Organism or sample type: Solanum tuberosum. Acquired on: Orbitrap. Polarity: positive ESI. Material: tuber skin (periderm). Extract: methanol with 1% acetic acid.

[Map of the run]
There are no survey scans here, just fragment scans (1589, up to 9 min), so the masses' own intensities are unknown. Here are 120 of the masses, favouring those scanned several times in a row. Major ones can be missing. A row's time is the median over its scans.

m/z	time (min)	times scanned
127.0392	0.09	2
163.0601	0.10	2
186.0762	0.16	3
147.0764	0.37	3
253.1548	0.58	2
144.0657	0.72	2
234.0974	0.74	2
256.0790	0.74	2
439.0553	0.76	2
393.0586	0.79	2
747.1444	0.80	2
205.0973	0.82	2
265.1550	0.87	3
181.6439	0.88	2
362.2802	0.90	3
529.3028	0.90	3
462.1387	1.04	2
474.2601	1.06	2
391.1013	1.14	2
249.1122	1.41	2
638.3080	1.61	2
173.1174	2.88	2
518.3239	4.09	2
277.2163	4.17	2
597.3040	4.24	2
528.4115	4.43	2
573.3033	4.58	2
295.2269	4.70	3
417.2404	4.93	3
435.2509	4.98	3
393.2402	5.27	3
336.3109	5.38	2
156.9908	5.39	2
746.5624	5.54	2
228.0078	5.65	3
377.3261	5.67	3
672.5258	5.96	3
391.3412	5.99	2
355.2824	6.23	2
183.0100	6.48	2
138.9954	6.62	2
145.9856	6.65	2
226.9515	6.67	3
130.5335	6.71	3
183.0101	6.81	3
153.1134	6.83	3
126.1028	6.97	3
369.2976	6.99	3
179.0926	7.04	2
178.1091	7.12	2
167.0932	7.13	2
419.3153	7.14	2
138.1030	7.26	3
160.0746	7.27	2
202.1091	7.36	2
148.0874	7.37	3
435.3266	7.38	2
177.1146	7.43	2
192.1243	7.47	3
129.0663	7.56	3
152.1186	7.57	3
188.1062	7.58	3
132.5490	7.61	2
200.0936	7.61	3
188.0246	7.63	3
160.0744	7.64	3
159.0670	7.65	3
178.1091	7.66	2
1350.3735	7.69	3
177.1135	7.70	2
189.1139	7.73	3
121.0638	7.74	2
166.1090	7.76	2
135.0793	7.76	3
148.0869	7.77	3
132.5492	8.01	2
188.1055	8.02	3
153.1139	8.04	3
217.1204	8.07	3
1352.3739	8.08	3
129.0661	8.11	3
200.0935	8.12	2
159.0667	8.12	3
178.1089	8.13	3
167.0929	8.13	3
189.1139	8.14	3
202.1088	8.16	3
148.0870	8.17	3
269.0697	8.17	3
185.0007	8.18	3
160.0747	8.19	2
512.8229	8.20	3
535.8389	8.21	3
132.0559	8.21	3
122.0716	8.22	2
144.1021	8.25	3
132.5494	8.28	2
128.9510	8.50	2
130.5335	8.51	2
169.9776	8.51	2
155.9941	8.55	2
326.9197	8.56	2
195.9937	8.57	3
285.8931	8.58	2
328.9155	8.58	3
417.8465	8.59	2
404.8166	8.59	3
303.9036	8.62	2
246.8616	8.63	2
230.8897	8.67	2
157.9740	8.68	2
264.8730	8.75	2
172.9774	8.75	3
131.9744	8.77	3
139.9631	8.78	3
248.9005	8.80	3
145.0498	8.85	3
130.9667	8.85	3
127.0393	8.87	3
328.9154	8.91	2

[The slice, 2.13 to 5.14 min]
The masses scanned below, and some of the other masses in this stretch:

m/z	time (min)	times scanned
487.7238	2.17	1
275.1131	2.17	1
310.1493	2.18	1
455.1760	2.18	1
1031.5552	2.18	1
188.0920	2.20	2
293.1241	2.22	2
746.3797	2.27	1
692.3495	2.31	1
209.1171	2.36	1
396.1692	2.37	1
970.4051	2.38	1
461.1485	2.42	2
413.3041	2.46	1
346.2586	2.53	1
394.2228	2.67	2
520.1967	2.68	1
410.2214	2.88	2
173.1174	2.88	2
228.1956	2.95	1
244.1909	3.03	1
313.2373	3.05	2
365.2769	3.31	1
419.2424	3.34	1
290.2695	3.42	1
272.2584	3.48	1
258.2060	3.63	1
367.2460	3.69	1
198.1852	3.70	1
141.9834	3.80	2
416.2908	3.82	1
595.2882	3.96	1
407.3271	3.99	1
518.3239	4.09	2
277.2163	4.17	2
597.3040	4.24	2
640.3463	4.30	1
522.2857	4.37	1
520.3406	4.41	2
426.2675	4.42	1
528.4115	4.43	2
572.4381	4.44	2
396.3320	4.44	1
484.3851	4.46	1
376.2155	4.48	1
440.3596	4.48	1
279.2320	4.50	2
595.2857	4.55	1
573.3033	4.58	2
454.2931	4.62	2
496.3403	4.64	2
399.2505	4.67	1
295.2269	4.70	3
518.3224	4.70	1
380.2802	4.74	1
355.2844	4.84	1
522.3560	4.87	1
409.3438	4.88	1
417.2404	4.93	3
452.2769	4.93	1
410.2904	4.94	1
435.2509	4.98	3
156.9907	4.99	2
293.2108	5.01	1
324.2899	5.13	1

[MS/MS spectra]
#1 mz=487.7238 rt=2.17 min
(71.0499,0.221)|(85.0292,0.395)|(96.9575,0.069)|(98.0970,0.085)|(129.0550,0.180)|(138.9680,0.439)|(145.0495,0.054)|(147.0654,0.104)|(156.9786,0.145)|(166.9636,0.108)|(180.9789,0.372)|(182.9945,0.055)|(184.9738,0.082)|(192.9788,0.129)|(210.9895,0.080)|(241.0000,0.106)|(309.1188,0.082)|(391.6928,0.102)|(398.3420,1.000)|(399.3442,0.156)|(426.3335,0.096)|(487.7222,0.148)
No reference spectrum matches. Formula: undetermined. Small ions: 129.0550 C6H9O3+, 98.0970 C6H12N+, 85.0292 C4H5O2+, 71.0499 C4H7O+.

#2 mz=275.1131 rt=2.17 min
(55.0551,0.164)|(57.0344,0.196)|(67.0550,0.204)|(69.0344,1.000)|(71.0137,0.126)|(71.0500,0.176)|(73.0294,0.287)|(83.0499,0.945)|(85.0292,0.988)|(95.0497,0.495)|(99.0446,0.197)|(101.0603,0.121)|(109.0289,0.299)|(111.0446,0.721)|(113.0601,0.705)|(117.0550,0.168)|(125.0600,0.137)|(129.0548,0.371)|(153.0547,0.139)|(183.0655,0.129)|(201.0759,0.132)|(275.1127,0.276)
Ion formula probably C12H19O7+.
Peak formulas, by exact mass: 275.1127 C12H19O7+ (precursor) | 201.0759 C9H13O5+ (C3H6O2 lost) | 183.0655 C9H11O4+ (C3H8O3 lost) | 153.0547 C8H9O3+ (C4H10O4 lost) | 129.0548 C6H9O3+ (C6H10O4 lost) | 125.0600 C7H9O2+ (C5H10O5 lost) | 117.0550 C5H9O3+ (C7H10O4 lost) | 113.0601 C6H9O2+ (C6H10O5 lost) | 111.0446 C6H7O2+ (C6H12O5 lost) | 109.0289 C6H5O2+ (C6H14O5 lost) | 101.0603 C5H9O2+ (C7H10O5 lost) | 99.0446 C5H7O2+ (C7H12O5 lost) | 95.0497 C6H7O+ (C6H12O6 lost) | 85.0292 C4H5O2+ (C8H14O5 lost) | 83.0499 C5H7O+ (C7H12O6 lost) | 73.0294 C3H5O2+ | 71.0500 C4H7O+ | 71.0137 C3H3O2+ | 69.0344 C4H5O+ | 67.0550 C5H7+ | 57.0344 C3H5O+ | 55.0551 C4H7+

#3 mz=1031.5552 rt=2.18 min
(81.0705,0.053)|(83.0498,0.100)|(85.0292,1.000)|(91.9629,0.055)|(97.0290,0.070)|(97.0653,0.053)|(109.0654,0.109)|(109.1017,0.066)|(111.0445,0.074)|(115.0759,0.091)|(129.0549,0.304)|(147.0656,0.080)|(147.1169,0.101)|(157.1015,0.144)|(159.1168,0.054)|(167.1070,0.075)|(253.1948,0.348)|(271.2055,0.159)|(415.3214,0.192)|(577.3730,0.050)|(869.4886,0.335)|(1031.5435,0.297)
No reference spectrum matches. Formula: undetermined. Small ions: 159.1168 C12H15+, 157.1015 C12H13+, 147.1169 C11H15+, 147.0656 C6H11O4+, 129.0549 C6H9O3+, 115.0759 C6H11O2+, 111.0445 C6H7O2+, 109.1017 C8H13+, 109.0654 C7H9O+, 97.0653 C6H9O+, 97.0290 C5H5O2+, 85.0292 C4H5O2+, 83.0498 C5H7O+, 81.0705 C6H9+.

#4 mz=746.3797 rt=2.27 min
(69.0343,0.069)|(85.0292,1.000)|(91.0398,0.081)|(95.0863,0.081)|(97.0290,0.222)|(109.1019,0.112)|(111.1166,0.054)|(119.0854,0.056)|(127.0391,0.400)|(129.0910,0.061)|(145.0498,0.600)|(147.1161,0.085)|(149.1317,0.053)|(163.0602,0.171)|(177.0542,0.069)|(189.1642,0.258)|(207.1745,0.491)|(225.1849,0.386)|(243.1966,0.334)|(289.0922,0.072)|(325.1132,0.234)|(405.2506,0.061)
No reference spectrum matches. Formula: undetermined. Small ions: 127.0391 C6H7O3+, 119.0854 C9H11+, 111.1166 C8H15+, 109.1019 C8H13+, 97.0290 C5H5O2+, 95.0863 C7H11+, 91.0398 C3H7O3+, 85.0292 C4H5O2+, 69.0343 C4H5O+.

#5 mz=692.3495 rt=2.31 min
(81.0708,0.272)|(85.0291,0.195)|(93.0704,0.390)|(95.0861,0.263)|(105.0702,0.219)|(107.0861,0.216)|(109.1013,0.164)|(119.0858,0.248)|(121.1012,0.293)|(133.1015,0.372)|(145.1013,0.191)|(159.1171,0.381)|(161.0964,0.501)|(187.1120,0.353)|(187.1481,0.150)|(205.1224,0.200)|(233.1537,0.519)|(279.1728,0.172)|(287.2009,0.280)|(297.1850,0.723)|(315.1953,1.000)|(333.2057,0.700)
Ion formula probably C32H54NO15+.
Peak formulas, by exact mass: 315.1953 C20H27O3+ | 297.1850 C20H25O2+ | 287.2009 C19H27O2+ | 233.1537 C15H21O2+ | 205.1224 C13H17O2+ | 187.1481 C14H19+ | 187.1120 C13H15O+ | 161.0964 C11H13O+ | 159.1171 C12H15+ | 145.1013 C11H13+ | 133.1015 C10H13+ | 121.1012 C9H13+ | 119.0858 C9H11+ | 109.1013 C8H13+ | 107.0861 C8H11+ | 105.0702 C8H9+ | 95.0861 C7H11+ | 93.0704 C7H9+ | 85.0291 C4H5O2+ | 81.0708 C6H9+

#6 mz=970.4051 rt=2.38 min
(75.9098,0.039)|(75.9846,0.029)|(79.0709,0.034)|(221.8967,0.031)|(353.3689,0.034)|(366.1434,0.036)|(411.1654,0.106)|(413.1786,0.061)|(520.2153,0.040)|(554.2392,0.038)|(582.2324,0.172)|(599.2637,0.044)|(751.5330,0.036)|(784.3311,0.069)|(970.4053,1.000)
Likely formula C49H57N9O11 ([M+Na]+, ion C49H57N9NaO11+). This ion alone may not settle the call.

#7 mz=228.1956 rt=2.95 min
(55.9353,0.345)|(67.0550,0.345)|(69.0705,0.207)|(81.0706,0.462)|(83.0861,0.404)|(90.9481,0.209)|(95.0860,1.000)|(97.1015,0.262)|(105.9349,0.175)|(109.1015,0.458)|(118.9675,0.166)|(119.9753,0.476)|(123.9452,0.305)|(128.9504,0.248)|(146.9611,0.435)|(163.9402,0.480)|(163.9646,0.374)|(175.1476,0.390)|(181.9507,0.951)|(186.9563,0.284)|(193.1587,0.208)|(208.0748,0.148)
Ion formula probably C13H26NO2+. Some main peaks are unassigned, so the spectrum may be mixed.

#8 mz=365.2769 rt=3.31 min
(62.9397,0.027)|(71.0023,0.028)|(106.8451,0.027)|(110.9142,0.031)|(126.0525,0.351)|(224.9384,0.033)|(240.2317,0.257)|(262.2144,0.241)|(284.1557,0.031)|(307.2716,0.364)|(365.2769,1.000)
Composition C19H38N2NaO3+; not identified further.

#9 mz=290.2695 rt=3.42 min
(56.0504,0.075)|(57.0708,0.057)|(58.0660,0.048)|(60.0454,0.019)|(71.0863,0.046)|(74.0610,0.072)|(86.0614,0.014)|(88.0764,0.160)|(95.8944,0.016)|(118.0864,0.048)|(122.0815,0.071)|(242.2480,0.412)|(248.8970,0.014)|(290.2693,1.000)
Likely formula C16H35NO3 ([M+H]+, ion C16H36NO3+). Likely class: Organonitrogen compounds.
Peak formulas, by exact mass: 290.2693 C16H36NO3+ (precursor) | 242.2480 C15H32NO+ (CH4O2 lost) | 122.0815 C4H12NO3+ (C12H24 lost) | 118.0864 C5H12NO2+ (C11H24O lost) | 88.0764 C4H10NO+ | 74.0610 C3H8NO+ | 71.0863 C5H11+ | 60.0454 C2H6NO+ | 58.0660 C3H8N+ | 57.0708 C4H9+ | 56.0504 C3H6N+
Chance of each structure for C16H35NO3 [M+H]+: N,N-bis(2-hydroxyethyl)dodecan-1-amine oxide, CCCCCCCCCCCC[N+]([O-])(CCO)CCO 0.49 | other 0.51

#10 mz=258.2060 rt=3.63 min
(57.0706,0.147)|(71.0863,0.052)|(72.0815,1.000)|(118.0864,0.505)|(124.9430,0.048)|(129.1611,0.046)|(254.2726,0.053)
[M+H]+ of C14H27NO3; a weak lead is 2-(nonanoylamino)pentanoic acid, CCCCCCCCC(=O)NC(CCC)C(=O)O or something close to it. Likely class: Carboxylic acids and derivatives.
Peak formulas, by exact mass: 118.0864 C5H12NO2+ (C9H16O lost) | 72.0815 C4H10N+ (C10H18O3 lost) | 71.0863 C5H11+ (C9H17NO3 lost) | 57.0706 C4H9+

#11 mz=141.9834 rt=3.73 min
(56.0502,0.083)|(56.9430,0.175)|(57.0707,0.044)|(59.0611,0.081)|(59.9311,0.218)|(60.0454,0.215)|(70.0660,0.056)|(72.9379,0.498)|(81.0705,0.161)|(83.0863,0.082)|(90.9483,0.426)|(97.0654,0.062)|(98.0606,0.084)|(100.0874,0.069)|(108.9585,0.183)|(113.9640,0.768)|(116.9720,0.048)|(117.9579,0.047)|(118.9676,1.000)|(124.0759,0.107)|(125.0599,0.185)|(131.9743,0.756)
Likely chromium adduct ion: CrC2H6N2O2+.

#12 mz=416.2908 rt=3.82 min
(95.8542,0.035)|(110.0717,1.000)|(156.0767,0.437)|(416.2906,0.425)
Likely formula C24H37N3O3 ([M+H]+, ion C24H38N3O3+). Likely class: Carboxylic acids and derivatives.
Peak formulas, by exact mass: 416.2906 C24H38N3O3+ (precursor) | 156.0767 C6H10N3O2+ | 110.0717 C5H8N3+

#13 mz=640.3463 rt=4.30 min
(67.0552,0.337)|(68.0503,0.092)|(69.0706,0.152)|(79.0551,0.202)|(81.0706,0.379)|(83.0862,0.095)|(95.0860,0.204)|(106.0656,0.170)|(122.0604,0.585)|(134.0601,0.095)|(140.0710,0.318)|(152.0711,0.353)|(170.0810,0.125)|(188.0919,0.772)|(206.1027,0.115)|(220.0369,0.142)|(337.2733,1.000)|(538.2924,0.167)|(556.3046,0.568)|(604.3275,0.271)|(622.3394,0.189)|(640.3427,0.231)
Likely formula C29H54NO12P ([M+H]+, ion C29H55NO12P+).
Peak formulas, by exact mass: 640.3427 C29H55NO12P+ (precursor) | 622.3394 C29H53NO11P+ (H2O lost) | 604.3275 C29H51NO10P+ (2 H2O lost) | 556.3046 C28H47NO8P+ | 220.0369 C7H11NO5P+ | 206.1027 C8H16NO5+ | 188.0919 C8H14NO4+ | 170.0810 C8H12NO3+ | 152.0711 C8H10NO2+ | 140.0710 C7H10NO2+ | 134.0601 C8H8NO+ | 122.0604 C7H8NO+ | 106.0656 C7H8N+ | 95.0860 C7H11+ | 83.0862 C6H11+ | 81.0706 C6H9+ | 79.0551 C6H7+ | 69.0706 C5H9+ | 68.0503 C4H6N+ | 67.0552 C5H7+
Chance of each structure for C29H54NO12P [M+H]+: CCCCCC=CCC=CCCCCCCCC(=O)OCC(O)COP(=O)(O)OCCNCC1(O)OCC(O)C(O)C1O 0.39 | CCCCCC=CCC=CCCCCCCCC(=O)OC(CO)COP(=O)(O)OCCNCC1(O)OCC(O)C(O)C1O 0.27 | Hexosyl LPE 18:2, CCCCCC=CCC=CCCCCCCCC(=O)OC(CO)COP(=O)(O)OCCNC1OC(CO)C(O)C(O)C1O 0.06 | other 0.28

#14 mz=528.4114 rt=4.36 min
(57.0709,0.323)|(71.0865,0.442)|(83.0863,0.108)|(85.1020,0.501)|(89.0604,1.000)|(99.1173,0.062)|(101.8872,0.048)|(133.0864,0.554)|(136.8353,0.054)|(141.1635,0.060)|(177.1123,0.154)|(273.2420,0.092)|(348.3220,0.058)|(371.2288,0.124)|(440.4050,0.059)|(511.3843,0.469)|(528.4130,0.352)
[M+NH4]+ of C26H54O9; a weak lead is CCCCCCCCCCOCCOCCOCCOCCOCCOCCOCCOCCO or something close to it. Likely class: Organooxygen compounds.
Peak formulas, by exact mass: 528.4130 C26H58NO9+ (precursor) | 511.3843 C26H55O9+ (NH3 lost) | 371.2288 C16H35O9+ (C10H23N lost) | 177.1123 C8H17O4+ | 141.1635 C10H21+ | 133.0864 C6H13O3+ | 99.1173 C7H15+ | 89.0604 C4H9O2+ | 85.1020 C6H13+ | 83.0863 C6H11+ | 71.0865 C5H11+ | 57.0709 C4H9+

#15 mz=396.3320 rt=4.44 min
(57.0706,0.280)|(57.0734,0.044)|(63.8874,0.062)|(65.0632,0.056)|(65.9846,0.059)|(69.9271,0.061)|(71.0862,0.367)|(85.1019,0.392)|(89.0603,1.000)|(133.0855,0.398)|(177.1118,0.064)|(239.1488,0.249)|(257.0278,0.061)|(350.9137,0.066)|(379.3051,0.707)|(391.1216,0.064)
[M+NH4]+ of C20H42O6; a weak lead is 2-[2-[2-[2-(2-decoxyethoxy)ethoxy]ethoxy]ethoxy]ethanol, CCCCCCCCCCOCCOCCOCCOCCOCCO or something close to it. Likely class: Organooxygen compounds.
Peak formulas, by exact mass: 379.3051 C20H43O6+ (NH3 lost) | 239.1488 C10H23O6+ (C10H23N lost) | 177.1118 C8H17O4+ | 133.0855 C6H13O3+ | 89.0603 C4H9O2+ | 85.1019 C6H13+ | 71.0862 C5H11+ | 57.0706 C4H9+

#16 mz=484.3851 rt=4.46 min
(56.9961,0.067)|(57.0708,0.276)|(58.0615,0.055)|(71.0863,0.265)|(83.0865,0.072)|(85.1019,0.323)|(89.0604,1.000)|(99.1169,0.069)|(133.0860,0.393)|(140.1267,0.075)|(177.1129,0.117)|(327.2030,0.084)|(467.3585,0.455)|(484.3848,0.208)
[M+NH4]+ of C24H50O8; a weak lead is CCCCCCCCCCOCCOCCOCCOCCOCCOCCOCCO or something close to it. Likely class: Organooxygen compounds.
Peak formulas, by exact mass: 484.3848 C24H54NO8+ (precursor) | 467.3585 C24H51O8+ (NH3 lost) | 327.2030 C14H31O8+ (C10H23N lost) | 177.1129 C8H17O4+ | 133.0860 C6H13O3+ | 99.1169 C7H15+ | 89.0604 C4H9O2+ | 85.1019 C6H13+ | 83.0865 C6H11+ | 71.0863 C5H11+ | 57.0708 C4H9+

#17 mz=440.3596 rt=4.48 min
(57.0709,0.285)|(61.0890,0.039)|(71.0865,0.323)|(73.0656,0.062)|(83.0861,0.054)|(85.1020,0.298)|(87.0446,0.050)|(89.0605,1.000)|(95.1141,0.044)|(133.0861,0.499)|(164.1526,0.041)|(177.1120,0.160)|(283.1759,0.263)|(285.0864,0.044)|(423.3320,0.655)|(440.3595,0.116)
[M+NH4]+ of C22H46O7; a weak lead is CCCCCCCCCCOCCOCCOCCOCCOCCOCCO or something close to it. Likely class: Organooxygen compounds.
Peak formulas, by exact mass: 440.3595 C22H50NO7+ (precursor) | 423.3320 C22H47O7+ (NH3 lost) | 283.1759 C12H27O7+ (C10H23N lost) | 177.1120 C8H17O4+ | 133.0861 C6H13O3+ | 89.0605 C4H9O2+ | 87.0446 C4H7O2+ | 85.1020 C6H13+ | 83.0861 C6H11+ | 73.0656 C4H9O+ | 71.0865 C5H11+ | 57.0709 C4H9+

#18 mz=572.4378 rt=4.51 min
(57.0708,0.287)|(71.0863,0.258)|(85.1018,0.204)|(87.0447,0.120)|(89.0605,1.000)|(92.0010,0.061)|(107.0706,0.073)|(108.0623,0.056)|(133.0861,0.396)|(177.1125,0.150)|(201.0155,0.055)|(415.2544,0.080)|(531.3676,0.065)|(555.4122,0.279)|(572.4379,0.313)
[M+NH4]+ of C28H58O10; a weak lead is CCCCCCCCCCOCCOCCOCCOCCOCCOCCOCCOCCOCCO or something close to it. Likely class: Organooxygen compounds.
Peak formulas, by exact mass: 572.4379 C28H62NO10+ (precursor) | 555.4122 C28H59O10+ (NH3 lost) | 415.2544 C18H39O10+ (C10H23N lost) | 177.1125 C8H17O4+ | 133.0861 C6H13O3+ | 107.0706 C4H11O3+ | 89.0605 C4H9O2+ | 87.0447 C4H7O2+ | 85.1018 C6H13+ | 71.0863 C5H11+ | 57.0708 C4H9+

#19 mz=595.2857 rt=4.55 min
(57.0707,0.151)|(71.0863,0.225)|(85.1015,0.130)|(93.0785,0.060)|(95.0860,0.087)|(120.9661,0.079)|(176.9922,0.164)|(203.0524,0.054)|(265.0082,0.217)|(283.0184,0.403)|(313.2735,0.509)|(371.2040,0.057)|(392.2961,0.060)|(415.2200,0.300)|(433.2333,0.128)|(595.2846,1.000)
Likely the lipid LPI 16:0 (C25H49O12P, [M+Na]+).
Peak formulas, by exact mass: 595.2846 C25H49NaO12P+ (precursor) | 433.2333 C19H39NaO7P+ (C6H10O5 lost) | 371.2040 C17H32NaO7+ | 313.2735 C19H37O3+ | 265.0082 C6H11NaO8P+ | 203.0524 C6H12NaO6+ | 176.9922 C3H7NaO5P+ | 95.0860 C7H11+ | 85.1015 C6H13+ | 71.0863 C5H11+ | 57.0707 C4H9+

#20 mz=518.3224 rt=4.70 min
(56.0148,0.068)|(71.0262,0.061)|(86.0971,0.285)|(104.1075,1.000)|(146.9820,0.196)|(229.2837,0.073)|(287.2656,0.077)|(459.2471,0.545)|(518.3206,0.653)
Likely the lipid LPC 16:0 (C24H50NO7P, [M+Na]+).
Peak formulas, by exact mass: 518.3206 C24H50NNaO7P+ (precursor) | 146.9820 C2H5NaO4P+ | 104.1075 C5H14NO+ | 86.0971 C5H12N+

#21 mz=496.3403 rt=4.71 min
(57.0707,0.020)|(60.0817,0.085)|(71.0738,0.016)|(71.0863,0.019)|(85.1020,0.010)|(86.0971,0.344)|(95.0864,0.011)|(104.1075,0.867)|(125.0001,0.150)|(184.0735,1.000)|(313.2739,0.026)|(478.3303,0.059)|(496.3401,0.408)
Appears at about the same time as scan 20, and together they fit one molecule, C24H50NO7P, as [M+Na]+ there and [M+H]+ here. [M+H]+ of LPC 16:0, C24H50NO7P (rule-based lipid annotation).
Peak formulas, by exact mass: 496.3401 C24H51NO7P+ (precursor) | 478.3303 C24H49NO6P+ (H2O lost) | 184.0735 C5H15NO4P+ | 125.0001 C2H6O4P+ | 104.1075 C5H14NO+ | 86.0971 C5H12N+ | 60.0817 C3H10N+

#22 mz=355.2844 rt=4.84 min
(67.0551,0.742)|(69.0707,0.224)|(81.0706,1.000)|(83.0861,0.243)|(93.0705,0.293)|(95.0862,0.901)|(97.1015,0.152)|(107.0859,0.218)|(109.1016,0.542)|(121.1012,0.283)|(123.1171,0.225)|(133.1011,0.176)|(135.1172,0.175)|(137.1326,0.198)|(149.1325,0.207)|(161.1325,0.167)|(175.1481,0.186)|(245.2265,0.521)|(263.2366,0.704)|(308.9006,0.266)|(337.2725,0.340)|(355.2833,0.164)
Likely formula C21H38O4 ([M+H]+, ion C21H39O4+).
Peak formulas, by exact mass: 355.2833 C21H39O4+ (precursor) | 245.2265 C18H29+ | 175.1481 C13H19+ | 161.1325 C12H17+ | 149.1325 C11H17+ | 137.1326 C10H17+ | 135.1172 C10H15+ | 133.1011 C10H13+ | 123.1171 C9H15+ | 121.1012 C9H13+ | 109.1016 C8H13+ | 107.0859 C8H11+ | 97.1015 C7H13+ | 95.0862 C7H11+ | 93.0705 C7H9+ | 83.0861 C6H11+ | 81.0706 C6H9+ | 69.0707 C5H9+ | 67.0551 C5H7+

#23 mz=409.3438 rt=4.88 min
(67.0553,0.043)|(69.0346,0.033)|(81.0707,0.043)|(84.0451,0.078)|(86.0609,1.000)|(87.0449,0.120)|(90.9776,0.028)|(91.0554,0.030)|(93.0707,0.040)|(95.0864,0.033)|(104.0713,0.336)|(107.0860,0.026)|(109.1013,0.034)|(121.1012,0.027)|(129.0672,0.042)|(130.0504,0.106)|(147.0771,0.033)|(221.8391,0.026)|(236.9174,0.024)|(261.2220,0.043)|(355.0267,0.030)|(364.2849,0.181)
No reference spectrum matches. Formula candidates: C24H45N2O3+ 0.25. Small ions: 130.0504 C5H8NO3+, 104.0713 C4H10NO2+, 87.0449 C4H7O2+, 86.0609 C4H8NO+, 84.0451 C4H6NO+.

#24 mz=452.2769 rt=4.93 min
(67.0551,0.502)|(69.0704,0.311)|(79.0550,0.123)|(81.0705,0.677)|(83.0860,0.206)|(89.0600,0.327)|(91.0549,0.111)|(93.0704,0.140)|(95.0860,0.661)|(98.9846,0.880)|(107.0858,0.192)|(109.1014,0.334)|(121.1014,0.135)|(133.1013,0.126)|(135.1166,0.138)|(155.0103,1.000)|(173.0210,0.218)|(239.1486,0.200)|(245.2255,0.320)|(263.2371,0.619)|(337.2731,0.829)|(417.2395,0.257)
Tentatively the lipid LPA 18:2 (C21H39O7P, [M+NH4]+).
Peak formulas, by exact mass: 263.2371 C18H31O+ | 173.0210 C3H10O6P+ | 155.0103 C3H8O5P+ | 135.1166 C10H15+ | 133.1013 C10H13+ | 121.1014 C9H13+ | 109.1014 C8H13+ | 107.0858 C8H11+ | 98.9846 H4O4P+ | 95.0860 C7H11+ | 93.0704 C7H9+ | 91.0549 C7H7+ | 89.0600 C4H9O2+ | 83.0860 C6H11+ | 81.0705 C6H9+ | 79.0550 C6H7+ | 69.0704 C5H9+ | 67.0551 C5H7+

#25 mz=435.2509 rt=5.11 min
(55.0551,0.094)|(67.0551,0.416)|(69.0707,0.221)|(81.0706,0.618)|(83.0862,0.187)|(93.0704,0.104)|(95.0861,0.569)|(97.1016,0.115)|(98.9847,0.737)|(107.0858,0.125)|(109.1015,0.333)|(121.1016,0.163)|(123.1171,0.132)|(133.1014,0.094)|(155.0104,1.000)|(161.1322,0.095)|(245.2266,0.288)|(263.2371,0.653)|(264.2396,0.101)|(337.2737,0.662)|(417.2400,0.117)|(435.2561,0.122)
Appears at about the same time as scan 24, and the two masses fit one molecule, C21H39O7P, as [M+NH4]+ there and [M+H]+ here. Tentatively the lipid LPA 18:2 (C21H39O7P, [M+H]+).
Peak formulas, by exact mass: 435.2561 C21H40O7P+ (precursor) | 417.2400 C21H38O6P+ (H2O lost) | 337.2737 C21H37O3+ (H3PO4 lost) | 263.2371 C18H31O+ (C3H9O6P lost) | 245.2266 C18H29+ | 161.1322 C12H17+ | 155.0104 C3H8O5P+ | 133.1014 C10H13+ | 123.1171 C9H15+ | 121.1016 C9H13+ | 109.1015 C8H13+ | 107.0858 C8H11+ | 98.9847 H4O4P+ | 97.1016 C7H13+ | 95.0861 C7H11+ | 93.0704 C7H9+ | 83.0862 C6H11+ | 81.0706 C6H9+ | 69.0707 C5H9+ | 67.0551 C5H7+ | 55.0551 C4H7+

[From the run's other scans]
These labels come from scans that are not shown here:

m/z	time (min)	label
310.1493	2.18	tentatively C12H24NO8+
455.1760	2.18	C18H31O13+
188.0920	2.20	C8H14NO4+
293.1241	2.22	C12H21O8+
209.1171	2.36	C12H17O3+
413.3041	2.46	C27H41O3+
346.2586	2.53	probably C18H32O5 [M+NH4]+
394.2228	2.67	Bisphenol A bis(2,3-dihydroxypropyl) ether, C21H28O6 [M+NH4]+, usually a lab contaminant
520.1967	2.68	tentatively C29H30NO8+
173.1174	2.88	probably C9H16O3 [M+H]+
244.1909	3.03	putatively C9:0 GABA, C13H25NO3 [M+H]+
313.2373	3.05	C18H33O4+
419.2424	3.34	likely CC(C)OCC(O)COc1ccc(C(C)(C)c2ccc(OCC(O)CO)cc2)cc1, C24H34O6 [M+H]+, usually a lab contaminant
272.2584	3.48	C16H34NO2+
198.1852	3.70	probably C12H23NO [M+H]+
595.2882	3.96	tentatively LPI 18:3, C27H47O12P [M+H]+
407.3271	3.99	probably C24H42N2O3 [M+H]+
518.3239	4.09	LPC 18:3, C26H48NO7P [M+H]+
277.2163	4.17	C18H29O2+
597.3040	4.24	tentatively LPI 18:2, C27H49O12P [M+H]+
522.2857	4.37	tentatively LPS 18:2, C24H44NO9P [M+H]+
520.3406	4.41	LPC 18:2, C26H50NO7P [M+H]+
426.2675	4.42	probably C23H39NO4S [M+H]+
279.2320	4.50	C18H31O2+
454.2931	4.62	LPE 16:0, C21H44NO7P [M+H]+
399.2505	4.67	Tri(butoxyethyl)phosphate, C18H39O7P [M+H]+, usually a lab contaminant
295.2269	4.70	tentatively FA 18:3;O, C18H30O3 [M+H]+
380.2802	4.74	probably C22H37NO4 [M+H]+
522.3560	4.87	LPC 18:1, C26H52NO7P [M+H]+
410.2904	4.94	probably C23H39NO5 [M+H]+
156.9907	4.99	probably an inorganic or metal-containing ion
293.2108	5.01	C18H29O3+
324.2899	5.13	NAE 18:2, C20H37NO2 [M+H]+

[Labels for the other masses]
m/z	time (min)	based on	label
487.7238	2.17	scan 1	unlabelled
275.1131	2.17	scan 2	tentatively C12H19O7+
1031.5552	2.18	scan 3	unlabelled
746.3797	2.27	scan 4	unlabelled
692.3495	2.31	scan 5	tentatively C32H54NO15+
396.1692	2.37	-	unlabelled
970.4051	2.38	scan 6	probably C49H57N9O11 [M+Na]+
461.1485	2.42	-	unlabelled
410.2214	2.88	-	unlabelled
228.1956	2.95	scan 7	tentatively C13H26NO2+ (the spectrum may be mixed)
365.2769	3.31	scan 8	probably C19H38N2NaO3+
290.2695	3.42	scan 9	probably C16H35NO3 [M+H]+
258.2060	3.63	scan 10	tentatively 2-(nonanoylamino)pentanoic acid or an isomer, C14H27NO3 [M+H]+
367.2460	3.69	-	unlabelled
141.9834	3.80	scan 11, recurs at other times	probably a chromium adduct ion (perhaps background, or a peak's tail)
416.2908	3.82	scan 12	probably C24H37N3O3 [M+H]+
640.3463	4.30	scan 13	probably C29H54NO12P [M+H]+
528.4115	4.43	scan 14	tentatively CCCCCCCCCCOCCOCCOCCOCCOCCOCCOCCOCCO or an isomer, C26H54O9 [M+NH4]+, usually a lab contaminant
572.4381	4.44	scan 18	tentatively CCCCCCCCCCOCCOCCOCCOCCOCCOCCOCCOCCOCCO or an isomer, C28H58O10 [M+NH4]+, usually a lab contaminant
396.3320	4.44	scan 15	tentatively 2-[2-[2-[2-(2-decoxyethoxy)ethoxy]ethoxy]ethoxy]ethanol or an isomer, C20H42O6 [M+NH4]+, usually a lab contaminant
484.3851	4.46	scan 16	tentatively CCCCCCCCCCOCCOCCOCCOCCOCCOCCOCCO or an isomer, C24H50O8 [M+NH4]+, usually a lab contaminant
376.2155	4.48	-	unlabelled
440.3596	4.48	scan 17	tentatively CCCCCCCCCCOCCOCCOCCOCCOCCOCCO or an isomer, C22H46O7 [M+NH4]+, usually a lab contaminant
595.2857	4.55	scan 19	likely LPI 16:0, C25H49O12P [M+Na]+
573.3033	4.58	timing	probably [M+H]+ of the molecule that gives 595.2857 (likely LPI 16:0)
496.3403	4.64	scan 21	LPC 16:0, C24H50NO7P [M+H]+
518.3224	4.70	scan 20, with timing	probably [M+Na]+ of the molecule that gives 496.3403 (LPC 16:0)
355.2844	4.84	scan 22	probably C21H38O4 [M+H]+
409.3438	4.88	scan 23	unlabelled
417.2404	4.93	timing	probably [M+H-H2O]+ of the molecule that gives 435.2509 (tentatively LPA 18:2)
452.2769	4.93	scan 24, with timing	probably [M+NH4]+ of the molecule that gives 435.2509 (tentatively LPA 18:2)
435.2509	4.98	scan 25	tentatively LPA 18:2, C21H39O7P [M+H]+

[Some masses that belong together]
- At 4.55 min, 2 masses probably come from one molecule, likely LPI 16:0 (C25H49O12P): 595.2857 [M+Na]+ and 573.3033 [M+H]+.
- At 4.64 min, 2 masses probably come from one molecule, LPC 16:0 (C24H50NO7P): 496.3403 [M+H]+ and 518.3224 [M+Na]+.
- At 4.98 min, 3 masses probably come from one molecule, tentatively LPA 18:2 (C21H39O7P): 435.2509 [M+H]+, 452.2769 [M+NH4]+ and 417.2404 [M+H-H2O]+.